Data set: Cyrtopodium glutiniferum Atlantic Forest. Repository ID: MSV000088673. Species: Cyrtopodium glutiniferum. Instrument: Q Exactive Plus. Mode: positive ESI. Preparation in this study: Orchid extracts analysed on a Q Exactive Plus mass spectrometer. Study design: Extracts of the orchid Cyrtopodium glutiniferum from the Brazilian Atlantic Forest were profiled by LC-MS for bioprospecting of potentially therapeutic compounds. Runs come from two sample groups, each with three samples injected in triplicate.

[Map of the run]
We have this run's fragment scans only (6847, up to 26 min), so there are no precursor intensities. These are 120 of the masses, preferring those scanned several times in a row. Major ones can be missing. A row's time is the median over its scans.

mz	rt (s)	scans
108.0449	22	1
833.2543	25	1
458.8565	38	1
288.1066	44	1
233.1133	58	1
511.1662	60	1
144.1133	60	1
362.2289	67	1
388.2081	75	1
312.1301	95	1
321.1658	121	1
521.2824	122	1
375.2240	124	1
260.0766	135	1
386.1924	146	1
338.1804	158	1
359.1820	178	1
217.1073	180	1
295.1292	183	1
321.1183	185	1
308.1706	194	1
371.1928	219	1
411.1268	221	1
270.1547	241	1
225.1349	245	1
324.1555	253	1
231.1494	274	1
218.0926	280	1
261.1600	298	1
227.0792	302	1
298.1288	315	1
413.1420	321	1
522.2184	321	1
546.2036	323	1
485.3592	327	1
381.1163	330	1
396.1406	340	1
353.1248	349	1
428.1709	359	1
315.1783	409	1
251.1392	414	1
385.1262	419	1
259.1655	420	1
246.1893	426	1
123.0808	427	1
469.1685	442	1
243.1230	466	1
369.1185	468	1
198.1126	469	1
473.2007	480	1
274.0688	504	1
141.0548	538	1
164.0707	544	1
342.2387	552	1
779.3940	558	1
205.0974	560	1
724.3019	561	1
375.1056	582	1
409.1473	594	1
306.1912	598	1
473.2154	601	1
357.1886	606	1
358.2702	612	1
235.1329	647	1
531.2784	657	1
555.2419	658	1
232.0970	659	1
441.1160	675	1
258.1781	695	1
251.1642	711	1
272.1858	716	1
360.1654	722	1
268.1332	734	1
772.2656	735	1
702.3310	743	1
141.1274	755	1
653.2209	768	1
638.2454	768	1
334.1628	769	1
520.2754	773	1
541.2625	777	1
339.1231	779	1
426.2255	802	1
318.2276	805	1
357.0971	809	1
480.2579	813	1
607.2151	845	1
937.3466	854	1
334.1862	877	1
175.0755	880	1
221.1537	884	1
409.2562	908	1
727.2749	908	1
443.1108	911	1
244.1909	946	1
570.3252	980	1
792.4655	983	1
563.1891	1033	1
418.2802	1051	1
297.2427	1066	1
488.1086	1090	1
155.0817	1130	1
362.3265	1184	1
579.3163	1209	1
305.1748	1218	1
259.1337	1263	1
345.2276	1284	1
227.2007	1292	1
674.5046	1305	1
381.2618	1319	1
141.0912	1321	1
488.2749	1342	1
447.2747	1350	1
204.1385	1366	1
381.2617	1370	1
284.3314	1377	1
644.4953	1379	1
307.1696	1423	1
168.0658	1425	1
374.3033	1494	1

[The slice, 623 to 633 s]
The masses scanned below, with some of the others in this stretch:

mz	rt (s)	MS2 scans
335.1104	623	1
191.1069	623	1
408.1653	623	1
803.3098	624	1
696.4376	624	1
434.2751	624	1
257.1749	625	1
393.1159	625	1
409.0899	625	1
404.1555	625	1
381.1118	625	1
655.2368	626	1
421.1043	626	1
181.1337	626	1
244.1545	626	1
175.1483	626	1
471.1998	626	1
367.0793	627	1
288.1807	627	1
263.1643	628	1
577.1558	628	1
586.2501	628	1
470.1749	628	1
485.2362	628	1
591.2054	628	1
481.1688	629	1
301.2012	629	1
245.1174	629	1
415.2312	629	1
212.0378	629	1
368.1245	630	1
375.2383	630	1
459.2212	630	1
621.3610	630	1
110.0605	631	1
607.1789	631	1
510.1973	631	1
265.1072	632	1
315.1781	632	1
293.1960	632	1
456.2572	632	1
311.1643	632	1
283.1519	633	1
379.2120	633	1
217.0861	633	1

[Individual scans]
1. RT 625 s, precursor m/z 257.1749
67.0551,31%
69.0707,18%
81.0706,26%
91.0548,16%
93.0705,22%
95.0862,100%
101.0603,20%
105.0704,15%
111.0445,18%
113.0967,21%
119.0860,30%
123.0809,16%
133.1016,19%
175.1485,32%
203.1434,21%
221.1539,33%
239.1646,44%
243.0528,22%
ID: The ion is C14H25O4+.
Peak assignments: m/z 67.0551 C5H7+ | m/z 69.0707 C5H9+ | m/z 81.0706 C6H9+ | m/z 91.0548 C7H7+ | m/z 93.0705 C7H9+ | m/z 95.0862 C7H11+ | m/z 101.0603 C5H9O2+ | m/z 105.0704 C8H9+ | m/z 111.0445 C6H7O2+ | m/z 113.0967 C7H13O+ | m/z 119.0860 C9H11+ | m/z 123.0809 C8H11O+ | m/z 133.1016 C10H13+ | m/z 175.1485 C13H19+ | m/z 203.1434 C14H19O+ | m/z 221.1539 C14H21O2+ | m/z 239.1646 C14H23O3+

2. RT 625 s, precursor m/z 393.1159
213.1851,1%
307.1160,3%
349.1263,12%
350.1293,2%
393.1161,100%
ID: C17H22NaO9+; most likely C17H22O9 as [M+Na]+. No structure assigned. Likely class: Organooxygen compounds.
Ranked candidates for C17H22O9 [M+Na]+: 0.16 O=C(O)CC(=O)OCC1OC(OCCc2ccccc2)C(O)C(O)C1O (in silico) | 0.84 not listed
Peak assignments: m/z 307.1160 C14H20NaO6+ | m/z 349.1263 C16H22NaO7+ | m/z 393.1161 precursor

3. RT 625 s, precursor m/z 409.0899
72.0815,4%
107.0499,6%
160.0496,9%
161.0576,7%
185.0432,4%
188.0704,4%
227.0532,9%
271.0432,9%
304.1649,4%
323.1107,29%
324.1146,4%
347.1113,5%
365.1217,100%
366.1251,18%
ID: Elutes with scan 2, and together they fit one molecule, C17H22O9, as [M+Na]+ there and [M+K]+ here. The ion is then C17H22KO9+.

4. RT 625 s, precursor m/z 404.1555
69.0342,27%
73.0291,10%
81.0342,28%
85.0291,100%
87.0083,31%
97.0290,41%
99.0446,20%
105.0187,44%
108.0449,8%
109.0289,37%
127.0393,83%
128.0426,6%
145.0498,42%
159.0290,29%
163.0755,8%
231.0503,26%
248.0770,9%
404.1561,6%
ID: Level 3: related to the [M+NH4]+ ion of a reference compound, Cc1cc(OC2OC(COC(=O)CC(=O)O)C(O)C(O)C2O)c(C(C)C)cc1O, with -C2H4 (-28.0313 Da). Formula C17H22O10, [M+NH4]+.
Peak assignments: m/z 69.0342 C4H5O+ | m/z 73.0291 C3H5O2+ | m/z 81.0342 C5H5O+ | m/z 85.0291 C4H5O2+ | m/z 87.0083 C3H3O3+ | m/z 97.0290 C5H5O2+ | m/z 99.0446 C5H7O2+ | m/z 105.0187 C3H5O4+ | m/z 108.0449 C6H6NO+ | m/z 109.0289 C6H5O2+ | m/z 127.0393 C6H7O3+ | m/z 145.0498 C6H9O4+ | m/z 159.0290 C6H7O5+ | m/z 163.0755 C10H11O2+ | m/z 231.0503 C9H11O7+ | m/z 404.1561 precursor

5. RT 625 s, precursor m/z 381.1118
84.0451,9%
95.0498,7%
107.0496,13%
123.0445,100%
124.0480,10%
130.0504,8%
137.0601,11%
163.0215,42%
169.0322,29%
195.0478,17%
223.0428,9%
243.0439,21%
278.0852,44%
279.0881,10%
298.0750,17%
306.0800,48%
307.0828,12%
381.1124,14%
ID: Ion formula probably C17H21N2O6S+.
Peak assignments: m/z 84.0451 C4H6NO+ | m/z 95.0498 C6H7O+ | m/z 107.0496 C7H7O+ | m/z 123.0445 C7H7O2+ | m/z 130.0504 C5H8NO3+ | m/z 137.0601 C8H9O2+ | m/z 163.0215 C9H7OS+ | m/z 169.0322 C8H9O2S+ | m/z 195.0478 C10H11O2S+ | m/z 223.0428 C11H11O3S+ | m/z 243.0439 C9H11N2O4S+ | m/z 278.0852 C14H16NO3S+ | m/z 298.0750 C13H16NO5S+ | m/z 306.0800 C15H16NO4S+ | m/z 381.1124 precursor

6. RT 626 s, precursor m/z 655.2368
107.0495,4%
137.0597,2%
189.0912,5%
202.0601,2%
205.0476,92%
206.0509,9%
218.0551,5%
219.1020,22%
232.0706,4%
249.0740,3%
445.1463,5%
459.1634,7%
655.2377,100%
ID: C32H40NaO13+; most likely C32H40O13 as [M+Na]+. No structure assigned.
Peak assignments: m/z 107.0495 C7H7O+ | m/z 189.0912 C12H13O2+ | m/z 205.0476 C9H10NaO4+ | m/z 219.1020 C13H15O3+ | m/z 459.1634 C22H28NaO9+ | m/z 655.2377 precursor

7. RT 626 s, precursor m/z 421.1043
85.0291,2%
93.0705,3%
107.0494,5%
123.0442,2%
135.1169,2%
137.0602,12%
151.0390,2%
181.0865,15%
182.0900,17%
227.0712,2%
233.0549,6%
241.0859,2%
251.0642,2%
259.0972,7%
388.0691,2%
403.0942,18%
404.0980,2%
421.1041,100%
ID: Precursor loses H2O to 403.0942. Formula candidates: C17H22N2NaO7S+ 0.63. The first would be C17H22N2O7S as [M+Na]+. Under C17H22N2NaO7S+: fragments: 403.0942 C17H20N2NaO6S+, 241.0859 C7H17N2O5S+, 233.0549 C9H10N2NaO4+, 181.0865 C10H13O3+, 151.0390 C8H7O3+, 137.0602 C8H9O2+, 135.1169 C10H15+, 123.0442 C7H7O2+, 107.0494 C7H7O+, 93.0705 C7H9+, 85.0291 C4H5O2+. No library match.

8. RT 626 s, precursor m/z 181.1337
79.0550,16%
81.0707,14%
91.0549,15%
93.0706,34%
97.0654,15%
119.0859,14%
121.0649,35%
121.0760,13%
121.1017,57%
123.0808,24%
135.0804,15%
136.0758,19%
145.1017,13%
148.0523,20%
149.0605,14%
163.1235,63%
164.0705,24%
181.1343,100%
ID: The ion is C10H17N2O+.
Peak assignments: m/z 79.0550 C6H7+ | m/z 81.0707 C6H9+ | m/z 91.0549 C7H7+ | m/z 93.0706 C7H9+ | m/z 97.0654 C6H9O+ | m/z 119.0859 C9H11+ | m/z 121.0649 C8H9O+ | m/z 121.0760 C7H9N2+ | m/z 121.1017 C9H13+ | m/z 123.0808 C8H11O+ | m/z 135.0804 C9H11O+ | m/z 136.0758 C8H10NO+ | m/z 163.1235 C10H15N2+ | m/z 181.1343 precursor

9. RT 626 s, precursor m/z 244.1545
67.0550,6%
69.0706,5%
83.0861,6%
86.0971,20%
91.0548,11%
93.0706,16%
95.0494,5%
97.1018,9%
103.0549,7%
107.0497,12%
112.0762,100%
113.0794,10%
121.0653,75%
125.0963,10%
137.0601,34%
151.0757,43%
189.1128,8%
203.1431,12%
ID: The ion is C12H22NO4+.
Peak assignments: m/z 67.0550 C5H7+ | m/z 69.0706 C5H9+ | m/z 83.0861 C6H11+ | m/z 91.0548 C7H7+ | m/z 93.0706 C7H9+ | m/z 95.0494 C6H7O+ | m/z 97.1018 C7H13+ | m/z 103.0549 C8H7+ | m/z 107.0497 C7H7O+ | m/z 121.0653 C8H9O+ | m/z 125.0963 C8H13O+ | m/z 151.0757 C9H11O2+ | m/z 189.1128 C9H17O4+

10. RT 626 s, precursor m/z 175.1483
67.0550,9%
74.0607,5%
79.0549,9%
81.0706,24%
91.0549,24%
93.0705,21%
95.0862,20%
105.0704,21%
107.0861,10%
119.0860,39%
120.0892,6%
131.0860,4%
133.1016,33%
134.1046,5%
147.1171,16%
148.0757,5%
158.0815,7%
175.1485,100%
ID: The ion is C13H19+.
Peak assignments: m/z 67.0550 C5H7+ | m/z 79.0549 C6H7+ | m/z 81.0706 C6H9+ | m/z 91.0549 C7H7+ | m/z 93.0705 C7H9+ | m/z 95.0862 C7H11+ | m/z 105.0704 C8H9+ | m/z 107.0861 C8H11+ | m/z 119.0860 C9H11+ | m/z 131.0860 C10H11+ | m/z 133.1016 C10H13+ | m/z 147.1171 C11H15+ | m/z 175.1485 precursor

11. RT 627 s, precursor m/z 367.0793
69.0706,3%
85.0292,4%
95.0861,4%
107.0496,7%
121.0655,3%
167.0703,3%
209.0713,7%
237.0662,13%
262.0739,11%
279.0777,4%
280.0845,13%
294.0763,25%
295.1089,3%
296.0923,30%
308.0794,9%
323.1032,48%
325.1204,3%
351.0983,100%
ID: Ion formula probably C15H20KO8+. Another ion of the same compound would help confirm this. Some main peaks are unassigned, so the spectrum may be mixed.

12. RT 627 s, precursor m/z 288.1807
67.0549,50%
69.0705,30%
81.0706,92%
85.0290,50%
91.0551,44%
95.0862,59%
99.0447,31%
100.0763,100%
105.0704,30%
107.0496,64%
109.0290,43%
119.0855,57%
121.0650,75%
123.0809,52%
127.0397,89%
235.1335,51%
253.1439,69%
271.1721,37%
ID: The ion is C14H26NO5+.
Peak assignments: m/z 67.0549 C5H7+ | m/z 69.0705 C5H9+ | m/z 81.0706 C6H9+ | m/z 85.0290 C4H5O2+ | m/z 91.0551 C7H7+ | m/z 95.0862 C7H11+ | m/z 99.0447 C5H7O2+ | m/z 105.0704 C8H9+ | m/z 107.0496 C7H7O+ | m/z 109.0290 C6H5O2+ | m/z 119.0855 C9H11+ | m/z 121.0650 C8H9O+ | m/z 123.0809 C8H11O+ | m/z 127.0397 C6H7O3+ | m/z 235.1335 C14H19O3+ | m/z 253.1439 C14H21O4+

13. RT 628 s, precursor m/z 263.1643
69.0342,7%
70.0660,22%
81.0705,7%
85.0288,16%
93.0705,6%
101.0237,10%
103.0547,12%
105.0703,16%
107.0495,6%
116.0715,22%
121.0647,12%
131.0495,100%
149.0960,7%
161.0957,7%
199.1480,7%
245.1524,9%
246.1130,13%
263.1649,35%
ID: Low-mass fragments fit 107.0495 C7H7O+, 105.0703 C8H9+, 103.0547 C8H7+, 101.0237 C4H5O3+, 93.0705 C7H9+, 85.0288 C4H5O2+, 81.0705 C6H9+, 69.0342 C4H5O+. No formula scored well. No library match.

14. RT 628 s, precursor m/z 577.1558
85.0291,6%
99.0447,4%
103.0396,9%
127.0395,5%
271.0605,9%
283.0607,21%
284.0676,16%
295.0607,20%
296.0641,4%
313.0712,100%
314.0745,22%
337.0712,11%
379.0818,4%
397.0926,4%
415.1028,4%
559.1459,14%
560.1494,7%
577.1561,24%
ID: Tentatively Vitexin 6''-(3-hydroxy-3-methylglutarate), CC(O)(CC(=O)O)CC(=O)OCC1OC(c2c(O)cc(O)c3c(=O)cc(-c4ccc(O)cc4)oc23)C(O)C(O)C1O or a related isomer (C27H28O14, [M+H]+). Likely class: Flavonoids.
Ranked candidates for C27H28O14 [M+H]+: 0.34 Vitexin 6''-(3-hydroxy-3-methylglutarate), CC(O)(CC(=O)O)CC(=O)OCC1OC(c2c(O)cc(O)c3c(=O)cc(-c4ccc(O)cc4)oc23)C(O)C(O)C1O | 0.66 not listed
Peak assignments: m/z 85.0291 C4H5O2+ | m/z 99.0447 C5H7O2+ | m/z 103.0396 C4H7O3+ | m/z 127.0395 C6H7O3+ | m/z 271.0605 C15H11O5+ | m/z 283.0607 C16H11O5+ | m/z 295.0607 C17H11O5+ | m/z 313.0712 C17H13O6+ | m/z 337.0712 C19H13O6+ | m/z 379.0818 C21H15O7+ | m/z 397.0926 C21H17O8+ | m/z 559.1459 C27H27O13+ | m/z 577.1561 precursor

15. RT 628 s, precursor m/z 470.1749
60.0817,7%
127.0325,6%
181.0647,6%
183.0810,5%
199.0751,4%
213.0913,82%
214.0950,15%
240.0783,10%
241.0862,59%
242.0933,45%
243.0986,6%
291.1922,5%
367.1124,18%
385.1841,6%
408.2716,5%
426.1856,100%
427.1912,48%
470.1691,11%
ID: Precursor loses CO2 to 426.1856. Formula candidates: C24H28N3O5S+ 0.52. The first would be C24H27N3O5S as [M+H]+. Under C24H28N3O5S+: peaks explained: 426.1856 C23H28N3O3S+, 367.1124 C20H19N2O3S+, 242.0933 C13H12N3O2+, 240.0783 C13H10N3O2+, 199.0751 C5H15N2O4S+, 127.0325 C5H7N2S+, 60.0817 C3H10N+. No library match.

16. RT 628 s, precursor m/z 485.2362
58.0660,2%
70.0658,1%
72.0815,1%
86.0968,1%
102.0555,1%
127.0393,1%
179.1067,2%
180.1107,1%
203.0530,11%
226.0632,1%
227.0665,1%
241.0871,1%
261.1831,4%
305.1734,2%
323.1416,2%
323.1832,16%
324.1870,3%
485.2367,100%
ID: C22H38NaO10+; most likely C22H38O10 as [M+Na]+. No structure assigned.

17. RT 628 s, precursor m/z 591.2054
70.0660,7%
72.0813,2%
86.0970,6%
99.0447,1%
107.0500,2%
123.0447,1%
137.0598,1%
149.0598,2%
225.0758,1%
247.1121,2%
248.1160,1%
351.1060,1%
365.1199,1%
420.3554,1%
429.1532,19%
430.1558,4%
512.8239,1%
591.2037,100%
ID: Precursor loses C6H10O5 to 429.1532. Low-mass fragments fit 123.0447 C7H7O2+, 107.0500 C7H7O+, 99.0447 C5H7O2+, 86.0970 C5H12N+, 72.0813 C4H10N+. No formula scored well. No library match.

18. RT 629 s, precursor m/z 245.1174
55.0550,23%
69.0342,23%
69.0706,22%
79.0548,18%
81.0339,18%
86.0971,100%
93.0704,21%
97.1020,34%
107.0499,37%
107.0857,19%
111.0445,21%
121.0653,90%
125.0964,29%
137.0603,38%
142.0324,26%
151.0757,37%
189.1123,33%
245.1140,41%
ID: Low-mass fragments fit 137.0603 C8H9O2+, 125.0964 C8H13O+, 121.0653 C8H9O+, 111.0445 C6H7O2+, 107.0857 C8H11+, 107.0499 C7H7O+, 97.1020 C7H13+, 93.0704 C7H9+, 86.0971 C5H12N+, 81.0339 C5H5O+, 79.0548 C6H7+, 69.0706 C5H9+, 69.0342 C4H5O+. No formula scored well. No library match.

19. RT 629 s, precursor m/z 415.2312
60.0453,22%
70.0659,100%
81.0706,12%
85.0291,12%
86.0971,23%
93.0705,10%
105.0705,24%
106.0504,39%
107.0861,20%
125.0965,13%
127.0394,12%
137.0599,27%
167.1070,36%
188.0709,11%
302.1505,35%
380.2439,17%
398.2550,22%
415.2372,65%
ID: Low-mass fragments fit 127.0394 C6H7O3+, 125.0965 C8H13O+, 107.0861 C8H11+, 106.0504 C3H8NO3+, 105.0705 C8H9+, 93.0705 C7H9+, 86.0971 C5H12N+, 85.0291 C4H5O2+, 81.0706 C6H9+, 70.0659 C4H8N+. No formula scored well. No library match.

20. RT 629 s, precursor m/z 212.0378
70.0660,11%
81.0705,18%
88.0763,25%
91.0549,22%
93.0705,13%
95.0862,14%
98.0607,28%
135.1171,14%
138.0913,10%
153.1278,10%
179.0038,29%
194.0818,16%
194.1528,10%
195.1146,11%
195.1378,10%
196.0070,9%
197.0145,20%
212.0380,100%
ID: Formula candidates: C9H10NO3S+ 0.93. The first would be C9H9NO3S as [M+H]+. Under C9H10NO3S+: fragments: 196.0070 C8H6NO3S+, 98.0607 C5H8NO+, 93.0705 C7H9+, 91.0549 C7H7+, 81.0705 C6H9+. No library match.

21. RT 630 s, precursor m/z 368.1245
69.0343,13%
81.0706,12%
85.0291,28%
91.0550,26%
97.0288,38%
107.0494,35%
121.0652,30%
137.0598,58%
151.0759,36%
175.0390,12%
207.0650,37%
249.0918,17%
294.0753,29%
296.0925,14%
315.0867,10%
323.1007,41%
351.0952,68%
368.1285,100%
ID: Low-mass fragments fit 121.0652 C8H9O+, 107.0494 C7H7O+, 97.0288 C5H5O2+, 91.0550 C7H7+, 85.0291 C4H5O2+, 81.0706 C6H9+. No formula scored well. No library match.

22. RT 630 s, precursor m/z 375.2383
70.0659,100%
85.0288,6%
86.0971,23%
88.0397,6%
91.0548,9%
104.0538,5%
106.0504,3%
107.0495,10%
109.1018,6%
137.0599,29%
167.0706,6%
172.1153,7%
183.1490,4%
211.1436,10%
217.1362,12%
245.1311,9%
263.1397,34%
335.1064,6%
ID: Low-mass fragments fit 109.1018 C8H13+, 107.0495 C7H7O+, 91.0548 C7H7+, 88.0397 C3H6NO2+, 86.0971 C5H12N+, 85.0288 C4H5O2+. No formula scored well. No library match.

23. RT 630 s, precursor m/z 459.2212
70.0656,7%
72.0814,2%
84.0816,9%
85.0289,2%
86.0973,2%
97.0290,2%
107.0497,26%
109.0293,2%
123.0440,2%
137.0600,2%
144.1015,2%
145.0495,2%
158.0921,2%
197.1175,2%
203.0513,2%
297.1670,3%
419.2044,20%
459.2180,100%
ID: Low-mass fragments fit 109.0293 C6H5O2+, 107.0497 C7H7O+, 97.0290 C5H5O2+, 85.0289 C4H5O2+, 84.0816 C5H10N+, 72.0814 C4H10N+, 70.0656 C4H8N+. No formula scored well. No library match.

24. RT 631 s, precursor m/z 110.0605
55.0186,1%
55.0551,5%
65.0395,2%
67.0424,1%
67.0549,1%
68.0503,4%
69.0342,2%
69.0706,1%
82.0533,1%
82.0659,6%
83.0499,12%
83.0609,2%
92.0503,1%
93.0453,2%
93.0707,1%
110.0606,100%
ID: The ion is C6H8NO+.
Peak assignments: m/z 55.0186 C3H3O+ | m/z 55.0551 C4H7+ | m/z 65.0395 C5H5+ | m/z 67.0549 C5H7+ | m/z 68.0503 C4H6N+ | m/z 69.0342 C4H5O+ | m/z 82.0659 C5H8N+ | m/z 83.0499 C5H7O+ | m/z 92.0503 C6H6N+ | m/z 110.0606 precursor

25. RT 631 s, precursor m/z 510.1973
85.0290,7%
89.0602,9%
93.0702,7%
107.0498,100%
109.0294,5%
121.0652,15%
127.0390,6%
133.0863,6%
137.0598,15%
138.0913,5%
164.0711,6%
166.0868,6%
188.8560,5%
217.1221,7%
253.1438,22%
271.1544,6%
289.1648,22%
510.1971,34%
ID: Ion formula probably C24H32NO11+.
Peak assignments: m/z 85.0290 C4H5O2+ | m/z 89.0602 C4H9O2+ | m/z 93.0702 C7H9+ | m/z 107.0498 C7H7O+ | m/z 109.0294 C6H5O2+ | m/z 121.0652 C8H9O+ | m/z 127.0390 C6H7O3+ | m/z 133.0863 C6H13O3+ | m/z 137.0598 C8H9O2+ | m/z 164.0711 C9H10NO2+ | m/z 166.0868 C9H12NO2+ | m/z 253.1438 C14H21O4+ | m/z 271.1544 C14H23O5+ | m/z 289.1648 C14H25O6+ | m/z 510.1971 precursor

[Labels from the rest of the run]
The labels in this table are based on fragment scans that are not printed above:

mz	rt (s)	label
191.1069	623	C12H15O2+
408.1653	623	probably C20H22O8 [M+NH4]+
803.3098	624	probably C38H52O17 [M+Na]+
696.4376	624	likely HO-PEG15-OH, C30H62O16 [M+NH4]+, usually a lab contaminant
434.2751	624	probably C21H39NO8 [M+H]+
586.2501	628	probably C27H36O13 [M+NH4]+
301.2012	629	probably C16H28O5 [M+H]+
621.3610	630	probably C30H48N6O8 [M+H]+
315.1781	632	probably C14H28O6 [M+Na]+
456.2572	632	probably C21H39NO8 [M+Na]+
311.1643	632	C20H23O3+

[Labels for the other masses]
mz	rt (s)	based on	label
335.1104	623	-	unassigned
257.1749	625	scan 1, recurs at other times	C14H25O4+ (perhaps background, or a peak's tail)
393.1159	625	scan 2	probably C17H22O9 [M+Na]+
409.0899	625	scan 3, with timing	probably [M+K]+ of the molecule that gives 393.1159 (C17H22O9)
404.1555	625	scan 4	probably C17H22O10 [M+NH4]+
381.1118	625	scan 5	tentatively C17H21N2O6S+
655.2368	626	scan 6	probably C32H40O13 [M+Na]+
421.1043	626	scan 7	unassigned
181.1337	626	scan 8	C10H17N2O+
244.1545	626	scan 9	C12H22NO4+
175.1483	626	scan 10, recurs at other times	C13H19+ (perhaps background, or a peak's tail)
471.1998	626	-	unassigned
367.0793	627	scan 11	tentatively C15H20KO8+ (the spectrum may be mixed)
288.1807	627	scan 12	C14H26NO5+
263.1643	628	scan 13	unassigned
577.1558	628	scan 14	tentatively Vitexin 6''-(3-hydroxy-3-methylglutarate) or an isomer, C27H28O14 [M+H]+
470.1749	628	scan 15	unassigned
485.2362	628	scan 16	probably C22H38O10 [M+Na]+
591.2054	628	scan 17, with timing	probably [M+Na]+ of the molecule that gives 586.2501 (C27H36O13)
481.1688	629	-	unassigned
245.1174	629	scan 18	unassigned
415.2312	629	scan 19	unassigned
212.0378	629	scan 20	unassigned
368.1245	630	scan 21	unassigned
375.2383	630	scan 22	unassigned
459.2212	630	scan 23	unassigned
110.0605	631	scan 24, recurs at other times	C6H8NO+ (perhaps background, or a peak's tail)
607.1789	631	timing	probably [M+K]+ of the molecule that gives 586.2501 (C27H36O13)
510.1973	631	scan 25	tentatively C24H32NO11+
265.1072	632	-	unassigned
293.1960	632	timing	probably [M+H]+ of the molecule that gives 315.1781 (C14H28O6)
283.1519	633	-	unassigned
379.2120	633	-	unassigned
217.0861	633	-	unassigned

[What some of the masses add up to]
- At 625 s, 2 masses probably come from one molecule, C17H22O9: 393.1159 [M+Na]+ and 409.0899 [M+K]+.
- At 628 s, 3 masses probably come from one molecule, C27H36O13: 586.2501 [M+NH4]+, 591.2054 [M+Na]+ and 607.1789 [M+K]+.
- At 632 s, 2 masses probably come from one molecule, C14H28O6: 315.1781 [M+Na]+ and 293.1960 [M+H]+.